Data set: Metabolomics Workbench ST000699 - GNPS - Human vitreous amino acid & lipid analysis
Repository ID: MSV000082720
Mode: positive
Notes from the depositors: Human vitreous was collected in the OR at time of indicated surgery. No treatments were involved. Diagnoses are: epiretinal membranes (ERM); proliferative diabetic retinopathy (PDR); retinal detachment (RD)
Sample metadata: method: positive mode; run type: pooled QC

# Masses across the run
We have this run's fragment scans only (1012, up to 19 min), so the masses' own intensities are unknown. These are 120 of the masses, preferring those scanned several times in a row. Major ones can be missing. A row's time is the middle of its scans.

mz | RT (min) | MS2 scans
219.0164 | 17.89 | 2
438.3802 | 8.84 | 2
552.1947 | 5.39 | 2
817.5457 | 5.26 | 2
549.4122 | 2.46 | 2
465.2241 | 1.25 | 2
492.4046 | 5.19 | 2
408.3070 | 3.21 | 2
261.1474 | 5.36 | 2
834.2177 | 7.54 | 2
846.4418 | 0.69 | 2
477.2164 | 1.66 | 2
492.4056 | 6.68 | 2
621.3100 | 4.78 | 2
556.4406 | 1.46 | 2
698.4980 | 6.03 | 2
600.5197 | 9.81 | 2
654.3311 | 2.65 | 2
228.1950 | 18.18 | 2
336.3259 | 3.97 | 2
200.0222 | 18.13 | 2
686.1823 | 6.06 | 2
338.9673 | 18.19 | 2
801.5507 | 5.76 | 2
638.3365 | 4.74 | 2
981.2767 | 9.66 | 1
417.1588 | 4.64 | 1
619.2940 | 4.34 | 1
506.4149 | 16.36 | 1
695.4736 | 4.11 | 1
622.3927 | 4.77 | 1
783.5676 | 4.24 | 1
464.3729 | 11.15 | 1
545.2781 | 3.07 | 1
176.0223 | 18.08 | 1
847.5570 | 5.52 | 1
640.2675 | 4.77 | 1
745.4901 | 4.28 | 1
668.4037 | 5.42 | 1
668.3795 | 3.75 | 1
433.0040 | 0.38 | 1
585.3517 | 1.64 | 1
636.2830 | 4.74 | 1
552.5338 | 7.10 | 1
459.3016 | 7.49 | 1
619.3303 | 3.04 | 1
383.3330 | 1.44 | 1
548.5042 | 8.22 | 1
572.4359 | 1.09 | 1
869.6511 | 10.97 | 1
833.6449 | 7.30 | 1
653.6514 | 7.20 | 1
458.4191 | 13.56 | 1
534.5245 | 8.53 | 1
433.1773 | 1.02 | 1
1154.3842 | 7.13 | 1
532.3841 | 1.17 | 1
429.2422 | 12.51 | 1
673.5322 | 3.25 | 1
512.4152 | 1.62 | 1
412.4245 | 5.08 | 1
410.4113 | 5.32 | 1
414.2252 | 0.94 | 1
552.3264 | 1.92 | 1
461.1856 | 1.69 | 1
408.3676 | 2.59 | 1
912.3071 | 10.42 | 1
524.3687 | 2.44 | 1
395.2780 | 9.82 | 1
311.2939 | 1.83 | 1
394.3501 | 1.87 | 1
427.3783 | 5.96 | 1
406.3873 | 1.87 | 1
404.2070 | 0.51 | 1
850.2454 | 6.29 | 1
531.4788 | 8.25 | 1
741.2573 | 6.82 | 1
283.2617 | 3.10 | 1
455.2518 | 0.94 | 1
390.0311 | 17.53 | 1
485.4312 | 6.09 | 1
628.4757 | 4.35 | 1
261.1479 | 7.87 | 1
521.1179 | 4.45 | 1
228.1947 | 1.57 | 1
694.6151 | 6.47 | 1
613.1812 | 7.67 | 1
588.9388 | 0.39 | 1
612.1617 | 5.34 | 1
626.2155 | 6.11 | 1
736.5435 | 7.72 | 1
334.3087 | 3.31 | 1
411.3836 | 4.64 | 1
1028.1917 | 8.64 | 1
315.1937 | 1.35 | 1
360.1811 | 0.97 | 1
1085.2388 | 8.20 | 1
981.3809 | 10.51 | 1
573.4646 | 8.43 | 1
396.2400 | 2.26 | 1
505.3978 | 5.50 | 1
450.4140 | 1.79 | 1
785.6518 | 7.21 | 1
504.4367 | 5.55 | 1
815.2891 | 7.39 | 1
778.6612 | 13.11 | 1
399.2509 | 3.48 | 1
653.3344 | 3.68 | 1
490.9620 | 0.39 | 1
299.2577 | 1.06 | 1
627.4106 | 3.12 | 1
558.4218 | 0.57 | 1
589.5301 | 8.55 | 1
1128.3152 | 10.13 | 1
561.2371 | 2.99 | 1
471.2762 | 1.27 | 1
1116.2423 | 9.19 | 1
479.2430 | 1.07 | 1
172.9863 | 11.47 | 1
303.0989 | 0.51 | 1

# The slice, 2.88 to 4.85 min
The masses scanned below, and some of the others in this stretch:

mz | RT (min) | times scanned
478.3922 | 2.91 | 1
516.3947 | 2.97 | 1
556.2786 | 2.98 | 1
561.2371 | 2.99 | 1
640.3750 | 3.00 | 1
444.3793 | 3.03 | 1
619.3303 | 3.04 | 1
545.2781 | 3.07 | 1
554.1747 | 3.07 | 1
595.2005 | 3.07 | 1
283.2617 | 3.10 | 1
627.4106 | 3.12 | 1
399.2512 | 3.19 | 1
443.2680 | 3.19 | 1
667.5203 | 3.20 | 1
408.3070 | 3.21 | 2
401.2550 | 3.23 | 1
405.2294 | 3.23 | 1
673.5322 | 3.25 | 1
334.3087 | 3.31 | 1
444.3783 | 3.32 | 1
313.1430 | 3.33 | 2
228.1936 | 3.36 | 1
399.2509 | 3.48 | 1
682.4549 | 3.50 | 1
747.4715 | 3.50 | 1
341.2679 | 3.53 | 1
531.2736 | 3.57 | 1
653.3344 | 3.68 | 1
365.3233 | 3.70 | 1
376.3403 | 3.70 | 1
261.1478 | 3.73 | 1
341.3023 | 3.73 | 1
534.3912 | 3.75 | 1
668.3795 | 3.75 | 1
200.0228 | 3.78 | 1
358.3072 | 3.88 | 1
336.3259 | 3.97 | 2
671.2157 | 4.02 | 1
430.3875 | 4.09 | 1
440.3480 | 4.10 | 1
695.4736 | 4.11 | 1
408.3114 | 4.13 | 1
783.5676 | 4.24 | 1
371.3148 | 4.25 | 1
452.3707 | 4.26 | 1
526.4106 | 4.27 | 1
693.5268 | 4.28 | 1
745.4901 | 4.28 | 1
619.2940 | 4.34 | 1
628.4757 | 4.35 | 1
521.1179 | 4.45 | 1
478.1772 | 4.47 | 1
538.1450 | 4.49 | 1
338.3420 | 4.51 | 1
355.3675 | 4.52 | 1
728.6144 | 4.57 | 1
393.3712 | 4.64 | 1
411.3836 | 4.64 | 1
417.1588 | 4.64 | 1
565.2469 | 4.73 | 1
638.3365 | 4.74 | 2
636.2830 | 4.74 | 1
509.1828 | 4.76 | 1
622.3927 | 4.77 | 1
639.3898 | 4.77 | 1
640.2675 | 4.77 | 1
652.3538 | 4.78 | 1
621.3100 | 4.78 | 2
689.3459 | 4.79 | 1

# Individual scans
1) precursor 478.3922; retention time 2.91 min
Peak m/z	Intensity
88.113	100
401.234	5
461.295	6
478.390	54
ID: Best ion formula, uncertain: C29H52NO4+. A better scan would help confirm this. Estimated probability 0.76.
Assigned peaks:
  478.390 C29H52NO4+ (precursor)
  88.113 C5H14N+

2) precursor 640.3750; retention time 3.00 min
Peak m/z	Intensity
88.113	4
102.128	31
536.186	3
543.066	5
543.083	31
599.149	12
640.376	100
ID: Low-mass fragments fit 102.128 C6H16N+, 88.113 C5H14N+. No confident formula. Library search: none.

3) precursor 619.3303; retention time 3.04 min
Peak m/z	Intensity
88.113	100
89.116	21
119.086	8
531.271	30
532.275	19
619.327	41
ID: Low-mass fragments fit 119.086 C9H11+, 88.113 C5H14N+. No confident formula. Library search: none.

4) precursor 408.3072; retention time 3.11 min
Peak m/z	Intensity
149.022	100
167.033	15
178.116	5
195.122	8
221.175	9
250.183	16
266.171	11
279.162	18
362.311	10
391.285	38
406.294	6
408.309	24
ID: Ion C24H42NO4+, likely [M+NH4]+ of C24H38O4; structure open. Estimated probability 0.86.
Assigned peaks:
  408.309 C24H42NO4+ (precursor)
  391.285 C24H39O4+ loss of NH3
  221.175 C11H25O4+
  167.033 C8H7O4+
  149.022 C8H5O3+

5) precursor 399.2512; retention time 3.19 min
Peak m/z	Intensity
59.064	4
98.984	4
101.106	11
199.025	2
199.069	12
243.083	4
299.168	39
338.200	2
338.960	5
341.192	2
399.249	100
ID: Ion C18H40O7P+, likely [M+H]+ of C18H39O7P; structure open.

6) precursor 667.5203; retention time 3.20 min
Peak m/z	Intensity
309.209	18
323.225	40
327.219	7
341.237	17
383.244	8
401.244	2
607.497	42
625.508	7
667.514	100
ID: Losses from the precursor: C2H2O to 625.508, C2H4O2 to 607.497. No confident formula. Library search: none.

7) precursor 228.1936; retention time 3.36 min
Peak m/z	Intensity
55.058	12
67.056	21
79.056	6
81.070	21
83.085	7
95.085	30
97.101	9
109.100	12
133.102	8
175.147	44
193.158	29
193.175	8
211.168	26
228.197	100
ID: The ion is C13H26NO2+. Estimated probability 1.00.
Assigned peaks:
  228.197 C13H26NO2+ (precursor)
  211.168 C13H23O2+ loss of NH3
  193.158 C13H21O+ loss of H2O + NH3
  175.147 C13H19+ loss of 2 H2O + NH3
  133.102 C10H13+
  97.101 C7H13+
  95.085 C7H11+
  83.085 C6H11+
  81.070 C6H9+

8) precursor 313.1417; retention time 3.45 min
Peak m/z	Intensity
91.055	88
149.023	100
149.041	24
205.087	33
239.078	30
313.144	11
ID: [M+H]+ of C19H20O4; probably Benzyl butyl phthalate, CCCCOC(=O)c1ccccc1C(=O)OCc1ccccc1 or a near isomer. Estimated probability 0.79. Class: Benzene and substituted derivatives.
Assigned peaks:
  313.144 C19H21O4+ (precursor)
  205.087 C12H13O3+
  149.023 C8H5O3+
  91.055 C7H7+
Structure candidates for C19H20O4 [M+H]+, most likely first:
  Benzyl butyl phthalate, CCCCOC(=O)c1ccccc1C(=O)OCc1ccccc1: 0.44
  something else: 0.56

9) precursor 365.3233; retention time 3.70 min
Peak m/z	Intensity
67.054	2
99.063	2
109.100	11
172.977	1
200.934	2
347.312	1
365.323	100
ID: Losses from the precursor: H2O to 347.312. Low-mass fragments fit 67.054 C5H7+. No confident formula. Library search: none.

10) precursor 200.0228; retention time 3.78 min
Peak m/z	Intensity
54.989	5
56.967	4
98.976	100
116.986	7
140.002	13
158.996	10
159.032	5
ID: Probably not a sample metabolite as such: calcium adduct ion, CaC6H10NO4+. Estimated probability 0.80.

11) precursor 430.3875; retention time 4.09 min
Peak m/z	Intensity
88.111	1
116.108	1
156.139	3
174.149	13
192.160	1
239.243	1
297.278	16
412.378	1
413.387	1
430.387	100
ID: Ion C25H52NO4+, likely [M+H]+ of C25H51NO4; structure open. Estimated probability 0.98. Class: Fatty Acyls.
Assigned peaks:
  430.387 C25H52NO4+ (precursor)
  412.378 C25H50NO3+ loss of H2O
  297.278 C19H37O2+
  192.160 C9H22NO3+
  174.149 C9H20NO2+
  156.139 C9H18NO+
  116.108 C6H14NO+
Structure candidates for C25H51NO4 [M+H]+, most likely first:
  CCCCCCCCCCCCCCCC(=O)OC(C)CN(CC(C)O)CC(C)O (in silico): 0.17
  something else: 0.83

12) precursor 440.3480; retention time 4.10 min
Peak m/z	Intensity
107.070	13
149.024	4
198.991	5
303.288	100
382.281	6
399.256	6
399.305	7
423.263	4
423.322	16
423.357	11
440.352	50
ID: Losses from the precursor: NH3 to 423.322. Tentative formulas, best first: C24H46N3O4+ 0.83. If right, neutral C24H45N3O4, [M+H]+. If C24H46N3O4+: fragment formulas: 423.322 C24H43N2O4+, 149.024 C8H5O3+, 107.070 C4H11O3+. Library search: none.

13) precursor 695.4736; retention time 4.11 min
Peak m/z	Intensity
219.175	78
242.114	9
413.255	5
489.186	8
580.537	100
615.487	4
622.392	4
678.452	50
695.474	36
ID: Best ion formula, uncertain: C40H63N4O6+. Estimated probability 0.67.
Assigned peaks:
  695.474 C40H63N4O6+ (precursor)
  678.452 C40H60N3O6+ loss of NH3
  413.255 C23H33N4O3+
  242.114 C10H16N3O4+
  219.175 C15H23O+

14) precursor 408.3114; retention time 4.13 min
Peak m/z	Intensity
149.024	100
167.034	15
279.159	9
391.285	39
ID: Ion C24H42NO4+, likely [M+NH4]+ of C24H38O4; structure open. Estimated probability 0.87.
Assigned peaks:
  391.285 C24H39O4+ loss of NH3
  279.159 C16H23O4+
  167.034 C8H7O4+
  149.024 C8H5O3+

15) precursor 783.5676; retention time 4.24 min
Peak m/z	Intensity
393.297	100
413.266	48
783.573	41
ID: Ion C46H80NaO8+, likely [M+Na]+ of C46H80O8; structure open. Estimated probability 0.83.
Assigned peaks:
  783.573 C46H80NaO8+ (precursor)
  393.297 C22H42NaO4+

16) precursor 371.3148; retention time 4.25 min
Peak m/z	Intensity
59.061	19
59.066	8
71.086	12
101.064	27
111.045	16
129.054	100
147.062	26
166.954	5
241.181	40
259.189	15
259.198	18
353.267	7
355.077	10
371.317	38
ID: Tentatively Di(2-ethylhexyl) adipate, CCCCC(CC)COC(=O)CCCCC(=O)OCC(CC)CCCC (C22H42O4, [M+H]+). A better scan would help confirm this. Estimated probability 0.65.
Assigned peaks:
  371.317 C22H43O4+ (precursor)
  259.189 C14H27O4+
  241.181 C14H25O3+
  129.054 C6H9O3+
  111.045 C6H7O2+
  71.086 C5H11+
Structure candidates for C22H42O4 [M+H]+, most likely first:
  Di(2-ethylhexyl) adipate, CCCCC(CC)COC(=O)CCCCC(=O)OCC(CC)CCCC: 0.65
  bis(2,2,4-trimethylpentyl) hexanedioate, CC(C)CC(C)(C)COC(=O)CCCCC(=O)OCC(C)(C)CC(C)C: 0.04
  Dioctyl adipate, CCCCCCCCOC(=O)CCCCC(=O)OCCCCCCCC: 0.03
  something else: 0.28

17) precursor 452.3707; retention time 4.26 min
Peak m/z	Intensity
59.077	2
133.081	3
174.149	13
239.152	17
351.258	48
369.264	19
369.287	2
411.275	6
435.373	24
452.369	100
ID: Best ion formula, uncertain: C25H51NNaO4+. This ion alone may not settle the call.

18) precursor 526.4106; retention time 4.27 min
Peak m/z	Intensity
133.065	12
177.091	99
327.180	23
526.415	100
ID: Tentative formulas, best first: C30H56NO6+ 0.73. If C30H56NO6+: fragments: 327.180 C17H27O6+, 177.091 C11H13O2+, 133.065 C9H9O+. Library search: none.

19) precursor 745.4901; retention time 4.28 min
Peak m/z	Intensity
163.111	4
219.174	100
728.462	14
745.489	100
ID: Tentatively CC(C)(C)c1cc(Cn2c(=O)n(Cc3cc(C(C)(C)C)c(O)c(C(C)(C)C)c3)c(=O)n(Cc3cc(C(C)(C)C)c(O)c(C(C)(C)C)c3)c2=O)ccc1O (C44H61N3O6, [M+NH4]+). Estimated probability 0.67.
Assigned peaks:
  745.489 C44H65N4O6+ (precursor)
  728.462 C44H62N3O6+ loss of NH3
  219.174 C15H23O+
  163.111 C11H15O+
Structure candidates for C44H61N3O6 [M+NH4]+, most likely first:
  CC(C)(C)c1cc(Cn2c(=O)n(Cc3cc(C(C)(C)C)c(O)c(C(C)(C)C)c3)c(=O)n(Cc3cc(C(C)(C)C)c(O)c(C(C)(C)C)c3)c2=O)ccc1O: 0.67
  something else: 0.33

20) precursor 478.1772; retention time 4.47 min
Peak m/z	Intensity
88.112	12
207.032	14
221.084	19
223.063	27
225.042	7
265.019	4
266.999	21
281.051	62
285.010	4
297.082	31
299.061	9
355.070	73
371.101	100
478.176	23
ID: Low-mass fragments fit 88.112 C5H14N+. No confident formula. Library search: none. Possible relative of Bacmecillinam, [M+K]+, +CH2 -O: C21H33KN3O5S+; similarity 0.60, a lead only.

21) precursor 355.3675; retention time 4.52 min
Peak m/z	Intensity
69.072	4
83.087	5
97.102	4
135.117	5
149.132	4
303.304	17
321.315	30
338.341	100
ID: Best ion formula, uncertain: C22H47N2O+. Estimated probability 0.81.
Assigned peaks:
  338.341 C22H44NO+ loss of NH3
  149.132 C11H17+
  135.117 C10H15+
  97.102 C7H13+

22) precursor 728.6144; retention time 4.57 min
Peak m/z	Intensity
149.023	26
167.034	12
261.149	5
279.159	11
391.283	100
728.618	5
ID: Tentative formulas, best first: C46H82NO5+ 0.17. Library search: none.

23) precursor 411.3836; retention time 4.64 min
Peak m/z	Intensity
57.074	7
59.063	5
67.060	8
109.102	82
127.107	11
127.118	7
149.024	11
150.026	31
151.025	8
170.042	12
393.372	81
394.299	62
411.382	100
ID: The ion is C26H51O3+. A better scan would help confirm this. Estimated probability 0.95.
Assigned peaks:
  411.382 C26H51O3+ (precursor)
  393.372 C26H49O2+ loss of H2O
  109.102 C8H13+

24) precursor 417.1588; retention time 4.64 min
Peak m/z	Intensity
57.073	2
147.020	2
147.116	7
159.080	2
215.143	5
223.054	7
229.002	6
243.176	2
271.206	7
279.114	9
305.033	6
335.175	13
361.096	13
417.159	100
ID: Tentatively CC(C)(C)c1ccc(OP2OCC3(COP(O)OC3)CO2)c(C(C)(C)C)c1 (C19H30O6P2, [M+H]+). Estimated probability 0.58.
Assigned peaks:
  417.159 C19H31O6P2+ (precursor)
  361.096 C15H23O6P2+ loss of C4H8
  335.175 C19H28O3P+ loss of H3O3P
  305.033 C11H15O6P2+
  279.114 C15H20O3P+
  243.176 C17H23O+
  229.002 C5H11O6P2+
  215.143 C15H19O+
  159.080 C11H11O+
  147.116 C11H15+
  147.020 C5H8O3P+
Structure candidates for C19H30O6P2 [M+H]+, most likely first:
  CC(C)(C)c1ccc(OP2OCC3(COP(O)OC3)CO2)c(C(C)(C)C)c1: 0.58
  something else: 0.42

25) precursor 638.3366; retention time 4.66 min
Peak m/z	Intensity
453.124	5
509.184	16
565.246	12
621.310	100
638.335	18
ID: Best ion formula, uncertain: C33H54NO7P2+. Estimated probability 0.59.
Assigned peaks:
  638.335 C33H54NO7P2+ (precursor)
  621.310 C33H51O7P2+ loss of NH3
  565.246 C29H43O7P2+ loss of C4H11N
  509.184 C25H35O7P2+
  453.124 C21H27O7P2+
Structure candidates for C33H50O7P2 [M+NH4]+, most likely first:
  CC(C)(C)c1ccc(OP2OCC3(CO2)COP(=O)(Oc2ccc(C(C)(C)C)cc2C(C)(C)C)OC3)c(C(C)(C)C)c1: 0.30
  something else: 0.70

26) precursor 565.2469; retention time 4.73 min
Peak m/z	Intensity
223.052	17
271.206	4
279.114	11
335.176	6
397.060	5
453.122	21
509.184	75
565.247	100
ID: Best ion formula, uncertain: C29H43O7P2+. Estimated probability 0.58.
Assigned peaks:
  565.247 C29H43O7P2+ (precursor)
  509.184 C25H35O7P2+ loss of C4H8
  453.122 C21H27O7P2+
  397.060 C17H19O7P2+
  279.114 C15H20O3P+
  271.206 C19H27O+
  223.052 C11H12O3P+

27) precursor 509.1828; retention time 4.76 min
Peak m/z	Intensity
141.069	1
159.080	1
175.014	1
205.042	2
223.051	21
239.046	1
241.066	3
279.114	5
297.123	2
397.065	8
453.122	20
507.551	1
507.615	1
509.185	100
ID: Reads as metal adduct ion. Estimated probability 0.66.

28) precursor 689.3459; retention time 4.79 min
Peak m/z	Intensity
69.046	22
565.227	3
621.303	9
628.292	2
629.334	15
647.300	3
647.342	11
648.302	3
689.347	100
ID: Losses from the precursor: C3H6 to 647.300. Low-mass fragments fit 69.046 C3H5N2+. No confident formula. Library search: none.

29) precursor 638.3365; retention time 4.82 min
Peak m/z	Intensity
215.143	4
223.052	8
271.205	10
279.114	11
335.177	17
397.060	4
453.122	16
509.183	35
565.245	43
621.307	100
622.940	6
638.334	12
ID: Best ion formula, uncertain: C33H54NO7P2+. Estimated probability 0.59.
Assigned peaks:
  638.334 C33H54NO7P2+ (precursor)
  621.307 C33H51O7P2+ loss of NH3
  565.245 C29H43O7P2+ loss of C4H11N
  509.183 C25H35O7P2+
  453.122 C21H27O7P2+
  397.060 C17H19O7P2+
  279.114 C15H20O3P+
  271.205 C19H27O+
  223.052 C11H12O3P+
  215.143 C15H19O+
Structure candidates for C33H50O7P2 [M+NH4]+, most likely first:
  CC(C)(C)c1ccc(OP2OCC3(CO2)COP(=O)(Oc2ccc(C(C)(C)C)cc2C(C)(C)C)OC3)c(C(C)(C)C)c1: 0.30
  something else: 0.70

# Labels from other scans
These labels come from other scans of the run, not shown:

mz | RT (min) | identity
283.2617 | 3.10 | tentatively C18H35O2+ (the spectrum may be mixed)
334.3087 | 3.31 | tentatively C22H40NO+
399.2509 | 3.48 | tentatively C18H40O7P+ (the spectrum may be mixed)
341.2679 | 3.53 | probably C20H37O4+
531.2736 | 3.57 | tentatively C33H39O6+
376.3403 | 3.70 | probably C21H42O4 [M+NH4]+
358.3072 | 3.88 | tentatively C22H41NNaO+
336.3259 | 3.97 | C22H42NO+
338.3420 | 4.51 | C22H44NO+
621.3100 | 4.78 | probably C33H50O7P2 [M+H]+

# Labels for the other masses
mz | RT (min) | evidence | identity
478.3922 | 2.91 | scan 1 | tentatively C29H52NO4+
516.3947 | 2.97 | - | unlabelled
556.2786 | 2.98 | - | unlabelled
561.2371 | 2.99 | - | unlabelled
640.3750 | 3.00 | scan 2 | unlabelled
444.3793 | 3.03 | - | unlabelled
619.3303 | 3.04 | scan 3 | unlabelled
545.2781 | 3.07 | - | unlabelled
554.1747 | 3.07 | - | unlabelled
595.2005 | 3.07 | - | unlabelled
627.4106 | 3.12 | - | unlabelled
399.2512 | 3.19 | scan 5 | probably C18H39O7P [M+H]+
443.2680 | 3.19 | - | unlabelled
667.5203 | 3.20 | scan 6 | unlabelled
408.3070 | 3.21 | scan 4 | probably C24H38O4 [M+NH4]+
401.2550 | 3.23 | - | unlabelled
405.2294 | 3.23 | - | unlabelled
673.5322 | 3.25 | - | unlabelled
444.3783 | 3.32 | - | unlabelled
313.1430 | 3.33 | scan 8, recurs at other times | likely Benzyl butyl phthalate or an isomer, C19H20O4 [M+H]+, usually a lab contaminant (perhaps background, or a peak's tail)
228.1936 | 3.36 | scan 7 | C13H26NO2+
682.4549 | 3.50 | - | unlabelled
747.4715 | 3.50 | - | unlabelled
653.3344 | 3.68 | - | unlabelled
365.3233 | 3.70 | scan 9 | unlabelled
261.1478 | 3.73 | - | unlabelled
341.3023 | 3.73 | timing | probably [M+H-H2O]+ of the molecule that gives 376.3403 (C21H42O4)
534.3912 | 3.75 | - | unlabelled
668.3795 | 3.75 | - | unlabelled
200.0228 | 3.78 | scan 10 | probably a calcium adduct ion
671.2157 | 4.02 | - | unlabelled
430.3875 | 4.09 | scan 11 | probably C25H51NO4 [M+H]+
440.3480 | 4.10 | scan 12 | unlabelled
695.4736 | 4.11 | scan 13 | tentatively C40H63N4O6+
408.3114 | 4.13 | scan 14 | probably C24H38O4 [M+NH4]+
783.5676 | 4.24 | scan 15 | probably C46H80O8 [M+Na]+
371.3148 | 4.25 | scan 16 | tentatively Di(2-ethylhexyl) adipate, C22H42O4 [M+H]+, usually a lab contaminant
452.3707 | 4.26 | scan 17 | tentatively C25H51NNaO4+
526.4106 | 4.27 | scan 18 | unlabelled
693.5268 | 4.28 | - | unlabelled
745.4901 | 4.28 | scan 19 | tentatively CC(C)(C)c1cc(Cn2c(=O)n(Cc3cc(C(C)(C)C)c(O)c(C(C)(C)C)c3)c(=O)n(Cc3cc(C(C)(C)C)c(O)c(C(C)(C)C)c3)c2=O)ccc1O, C44H61N3O6 [M+NH4]+, usually a lab contaminant
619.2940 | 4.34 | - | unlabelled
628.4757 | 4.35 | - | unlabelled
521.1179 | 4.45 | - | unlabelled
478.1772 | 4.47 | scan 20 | unlabelled
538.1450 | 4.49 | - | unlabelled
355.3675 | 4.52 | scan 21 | tentatively C22H47N2O+
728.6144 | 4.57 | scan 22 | unlabelled
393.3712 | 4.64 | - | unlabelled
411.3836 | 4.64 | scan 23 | probably C26H51O3+
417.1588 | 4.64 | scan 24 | tentatively CC(C)(C)c1ccc(OP2OCC3(COP(O)OC3)CO2)c(C(C)(C)C)c1, C19H30O6P2 [M+H]+, usually a lab contaminant
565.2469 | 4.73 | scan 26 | tentatively C29H43O7P2+
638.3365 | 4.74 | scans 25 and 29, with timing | probably [M+NH4]+ of the molecule that gives 621.3100 (C33H50O7P2)
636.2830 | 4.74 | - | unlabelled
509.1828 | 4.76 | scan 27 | probably a metal adduct ion
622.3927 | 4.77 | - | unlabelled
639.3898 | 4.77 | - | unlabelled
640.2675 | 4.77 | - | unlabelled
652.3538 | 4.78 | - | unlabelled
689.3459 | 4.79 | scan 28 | unlabelled

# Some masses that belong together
- At 3.70 min, 2 masses probably come from one molecule, C21H42O4: 376.3403 [M+NH4]+ and 341.3023 [M+H-H2O]+.
- At 4.78 min, 2 masses probably come from one molecule, C33H50O7P2: 621.3100 [M+H]+ and 638.3365 [M+NH4]+.